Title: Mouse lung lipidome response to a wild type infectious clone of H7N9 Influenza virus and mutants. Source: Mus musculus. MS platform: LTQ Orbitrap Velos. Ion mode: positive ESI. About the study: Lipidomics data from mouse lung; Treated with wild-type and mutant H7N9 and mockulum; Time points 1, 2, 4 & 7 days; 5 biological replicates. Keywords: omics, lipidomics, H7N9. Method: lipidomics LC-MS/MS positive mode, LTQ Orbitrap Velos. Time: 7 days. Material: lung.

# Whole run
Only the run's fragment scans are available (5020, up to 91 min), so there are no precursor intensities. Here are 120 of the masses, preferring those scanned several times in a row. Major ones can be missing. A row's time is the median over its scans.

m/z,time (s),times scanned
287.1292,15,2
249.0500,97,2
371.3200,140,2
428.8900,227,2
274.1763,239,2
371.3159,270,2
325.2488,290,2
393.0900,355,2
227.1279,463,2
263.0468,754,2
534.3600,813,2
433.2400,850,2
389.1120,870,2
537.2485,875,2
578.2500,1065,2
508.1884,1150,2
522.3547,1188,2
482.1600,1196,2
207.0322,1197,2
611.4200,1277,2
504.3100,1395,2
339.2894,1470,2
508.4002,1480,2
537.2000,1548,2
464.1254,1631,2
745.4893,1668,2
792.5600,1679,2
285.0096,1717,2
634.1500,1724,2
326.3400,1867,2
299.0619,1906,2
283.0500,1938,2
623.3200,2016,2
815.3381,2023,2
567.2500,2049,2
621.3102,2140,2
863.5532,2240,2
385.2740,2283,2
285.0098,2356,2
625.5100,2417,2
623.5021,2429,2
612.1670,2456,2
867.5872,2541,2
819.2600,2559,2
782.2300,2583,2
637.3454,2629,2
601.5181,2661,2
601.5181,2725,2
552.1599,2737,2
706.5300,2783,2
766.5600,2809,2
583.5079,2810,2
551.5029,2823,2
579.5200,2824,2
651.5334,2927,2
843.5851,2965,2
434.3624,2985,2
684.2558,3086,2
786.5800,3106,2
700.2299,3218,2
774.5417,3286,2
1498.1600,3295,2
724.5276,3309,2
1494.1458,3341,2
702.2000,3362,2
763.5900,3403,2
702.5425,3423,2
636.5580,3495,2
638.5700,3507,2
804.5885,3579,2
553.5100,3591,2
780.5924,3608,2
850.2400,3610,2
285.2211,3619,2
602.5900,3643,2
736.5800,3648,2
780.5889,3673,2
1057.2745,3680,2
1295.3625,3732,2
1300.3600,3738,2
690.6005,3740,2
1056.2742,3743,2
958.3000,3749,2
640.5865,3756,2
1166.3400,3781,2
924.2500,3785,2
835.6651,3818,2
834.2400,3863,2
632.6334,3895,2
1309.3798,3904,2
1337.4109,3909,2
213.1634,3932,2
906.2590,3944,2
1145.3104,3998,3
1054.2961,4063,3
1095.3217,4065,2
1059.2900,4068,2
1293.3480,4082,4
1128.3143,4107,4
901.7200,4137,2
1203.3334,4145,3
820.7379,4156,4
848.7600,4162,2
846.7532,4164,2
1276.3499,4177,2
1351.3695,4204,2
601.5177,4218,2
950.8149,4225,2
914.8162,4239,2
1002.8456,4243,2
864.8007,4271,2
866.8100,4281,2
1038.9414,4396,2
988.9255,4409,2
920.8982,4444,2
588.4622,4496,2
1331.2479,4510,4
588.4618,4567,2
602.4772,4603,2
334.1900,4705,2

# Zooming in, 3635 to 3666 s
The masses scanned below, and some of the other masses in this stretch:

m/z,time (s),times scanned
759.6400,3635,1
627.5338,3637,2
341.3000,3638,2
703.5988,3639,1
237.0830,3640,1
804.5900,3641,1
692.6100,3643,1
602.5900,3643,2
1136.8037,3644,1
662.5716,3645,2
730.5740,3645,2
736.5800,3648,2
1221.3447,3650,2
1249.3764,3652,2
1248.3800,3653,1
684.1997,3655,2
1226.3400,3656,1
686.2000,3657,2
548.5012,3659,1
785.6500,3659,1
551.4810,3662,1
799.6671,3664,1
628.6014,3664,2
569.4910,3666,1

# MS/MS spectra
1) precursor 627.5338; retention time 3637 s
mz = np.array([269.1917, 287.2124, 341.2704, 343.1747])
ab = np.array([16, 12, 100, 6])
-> Tentative composition C41H71O4+.
Peaks:
- 341.2704 C20H37O4+

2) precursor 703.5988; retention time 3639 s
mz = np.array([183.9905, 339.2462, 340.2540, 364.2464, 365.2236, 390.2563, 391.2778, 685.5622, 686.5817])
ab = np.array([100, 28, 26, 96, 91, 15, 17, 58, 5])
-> Tentative composition C43H79N2O5+. Another ion of the same compound would help confirm this.

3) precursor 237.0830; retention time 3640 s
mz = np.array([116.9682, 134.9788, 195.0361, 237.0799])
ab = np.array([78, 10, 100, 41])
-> Likely inorganic or metal-containing ion.

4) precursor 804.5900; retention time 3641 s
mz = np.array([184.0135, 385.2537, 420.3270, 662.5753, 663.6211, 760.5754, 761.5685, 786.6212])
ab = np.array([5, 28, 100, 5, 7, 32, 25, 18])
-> The ion is C47H83NO7P+. Class: Glycerophospholipids. A better scan would help confirm this.
Peaks:
- 760.5754 C46H81O6P+•
- 420.3270 C29H42NO+
- 385.2537 C28H33O+

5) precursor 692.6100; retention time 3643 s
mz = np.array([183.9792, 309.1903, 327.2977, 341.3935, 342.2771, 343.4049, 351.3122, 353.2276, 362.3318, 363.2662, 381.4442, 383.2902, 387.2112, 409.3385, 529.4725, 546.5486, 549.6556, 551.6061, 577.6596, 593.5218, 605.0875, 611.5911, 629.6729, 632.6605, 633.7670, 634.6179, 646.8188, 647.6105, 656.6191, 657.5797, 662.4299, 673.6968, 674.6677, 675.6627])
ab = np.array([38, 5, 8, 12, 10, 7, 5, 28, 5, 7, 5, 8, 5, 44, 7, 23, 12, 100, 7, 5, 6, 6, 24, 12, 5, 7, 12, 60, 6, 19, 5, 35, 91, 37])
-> Likely inorganic or metal-containing ion.

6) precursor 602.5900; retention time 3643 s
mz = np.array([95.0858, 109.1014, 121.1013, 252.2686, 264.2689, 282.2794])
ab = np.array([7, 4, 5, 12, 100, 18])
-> C40H76NO2+; most likely C40H77NO3 as [M+H-H2O]+. No structure assigned. Class: Sphingolipids.
Peaks:
- 282.2794 C18H36NO+
- 264.2689 C18H34N+
- 252.2686 C17H34N+
- 121.1013 C9H13+
- 109.1014 C8H13+
- 95.0858 C7H11+

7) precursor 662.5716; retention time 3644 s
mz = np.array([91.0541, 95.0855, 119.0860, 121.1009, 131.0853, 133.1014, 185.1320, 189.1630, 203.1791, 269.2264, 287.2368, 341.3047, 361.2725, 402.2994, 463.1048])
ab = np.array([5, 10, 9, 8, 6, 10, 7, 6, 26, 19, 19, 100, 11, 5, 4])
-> Level 3: C41H72O5 | [M+NH4]+ | DG 18:0_20:4 or isomer. Compound class: diacylglycerol.
Peaks:
- 361.2725 C23H37O3+
- 341.3047 C21H41O3+
- 287.2368 C20H31O+
- 269.2264 C20H29+
- 203.1791 C15H23+
- 189.1630 C14H21+
- 185.1320 C14H17+
- 133.1014 C10H13+
- 131.0853 C10H11+
- 121.1009 C9H13+
- 119.0860 C9H11+
- 95.0855 C7H11+
- 91.0541 C7H7+

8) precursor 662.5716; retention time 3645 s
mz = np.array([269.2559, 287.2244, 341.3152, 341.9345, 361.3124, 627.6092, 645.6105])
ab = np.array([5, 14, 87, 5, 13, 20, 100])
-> The ion is C41H76NO5+. A better scan would help confirm this. Some main peaks are unassigned, so the spectrum may be mixed.

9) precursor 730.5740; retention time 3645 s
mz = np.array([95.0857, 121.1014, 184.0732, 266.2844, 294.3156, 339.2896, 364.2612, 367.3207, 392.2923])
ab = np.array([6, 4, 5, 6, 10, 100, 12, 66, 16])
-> The ion is C41H81NO7P+.
Peaks:
- 392.2923 C20H43NO4P+
- 367.3207 C23H43O3+
- 364.2612 C18H39NO4P+
- 339.2896 C21H39O3+
- 294.3156 C20H40N+
- 266.2844 C18H36N+
- 184.0732 C5H15NO4P+
- 121.1014 C9H13+
- 95.0857 C7H11+

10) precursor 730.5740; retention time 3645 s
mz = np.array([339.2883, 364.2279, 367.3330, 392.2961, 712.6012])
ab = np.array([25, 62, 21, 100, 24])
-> Tentative composition C41H81NO7P+. Class: Glycerophospholipids.
Peaks:
- 392.2961 C27H38NO+
- 339.2883 C21H39O3+

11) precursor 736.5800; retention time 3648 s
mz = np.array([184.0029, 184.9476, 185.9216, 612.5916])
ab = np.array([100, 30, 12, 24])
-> Tentative composition C40H83NO8P+. A better scan would help confirm this.

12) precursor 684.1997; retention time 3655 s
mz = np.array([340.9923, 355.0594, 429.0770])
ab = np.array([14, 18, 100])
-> Likely siloxane background ion. A better scan would help confirm this.

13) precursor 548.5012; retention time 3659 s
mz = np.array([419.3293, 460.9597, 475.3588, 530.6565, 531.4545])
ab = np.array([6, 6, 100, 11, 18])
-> Tentative composition C35H66NO3+. A better scan would help confirm this. Some main peaks are unassigned, so the spectrum may be mixed.

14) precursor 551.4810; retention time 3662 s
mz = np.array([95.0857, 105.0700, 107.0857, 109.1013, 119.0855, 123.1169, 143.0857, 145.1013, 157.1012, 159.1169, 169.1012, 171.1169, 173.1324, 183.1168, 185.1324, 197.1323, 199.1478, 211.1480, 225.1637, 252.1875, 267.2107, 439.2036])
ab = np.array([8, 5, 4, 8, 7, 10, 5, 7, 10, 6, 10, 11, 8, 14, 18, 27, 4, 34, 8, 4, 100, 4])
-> Tentative composition C38H63O2+.
Peaks:
- 267.2107 C20H27+
- 225.1637 C17H21+
- 211.1480 C16H19+
- 199.1478 C15H19+
- 197.1323 C15H17+
- 185.1324 C14H17+
- 183.1168 C14H15+
- 173.1324 C13H17+
- 171.1169 C13H15+
- 169.1012 C13H13+
- 159.1169 C12H15+
- 157.1012 C12H13+
- 145.1013 C11H13+
- 143.0857 C11H11+
- 123.1169 C9H15+
- 119.0855 C9H11+
- 109.1013 C8H13+
- 107.0857 C8H11+
- 105.0700 C8H9+
- 95.0857 C7H11+

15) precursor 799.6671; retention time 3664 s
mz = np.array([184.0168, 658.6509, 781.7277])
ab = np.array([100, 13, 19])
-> Probably PE-Cer 44:2;O2, C46H91N2O6P, as [M+H]+.
Peaks:
- 658.6509 C44H84NO2+
- 184.0168 C7H7NO3P+

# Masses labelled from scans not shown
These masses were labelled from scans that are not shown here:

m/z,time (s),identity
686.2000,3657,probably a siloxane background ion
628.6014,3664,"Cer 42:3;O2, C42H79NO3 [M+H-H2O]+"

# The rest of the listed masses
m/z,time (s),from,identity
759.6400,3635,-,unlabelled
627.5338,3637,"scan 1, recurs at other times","tentatively C41H71O4+ (perhaps background, or a peak's tail)"
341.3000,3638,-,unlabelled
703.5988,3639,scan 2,tentatively C43H79N2O5+
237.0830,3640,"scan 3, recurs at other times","probably an inorganic or metal-containing ion (perhaps background, or a peak's tail)"
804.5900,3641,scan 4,probably C47H83NO7P+
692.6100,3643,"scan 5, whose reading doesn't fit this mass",unlabelled
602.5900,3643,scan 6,probably C40H77NO3 [M+H-H2O]+
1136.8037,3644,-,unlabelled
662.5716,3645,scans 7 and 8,"tentatively DG 18:0_20:4 or an isomer, C41H72O5 [M+NH4]+"
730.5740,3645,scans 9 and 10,C41H81NO7P+
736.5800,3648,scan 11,tentatively C40H83NO8P+
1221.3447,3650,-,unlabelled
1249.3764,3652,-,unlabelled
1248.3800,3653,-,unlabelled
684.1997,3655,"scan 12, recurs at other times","probably a siloxane background ion (perhaps background, or a peak's tail)"
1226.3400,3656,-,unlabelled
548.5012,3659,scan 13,tentatively C35H66NO3+ (the spectrum may be mixed)
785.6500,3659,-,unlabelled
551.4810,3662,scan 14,tentatively C38H63O2+
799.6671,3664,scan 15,"likely PE-Cer 44:2;O2, C46H91N2O6P [M+H]+"
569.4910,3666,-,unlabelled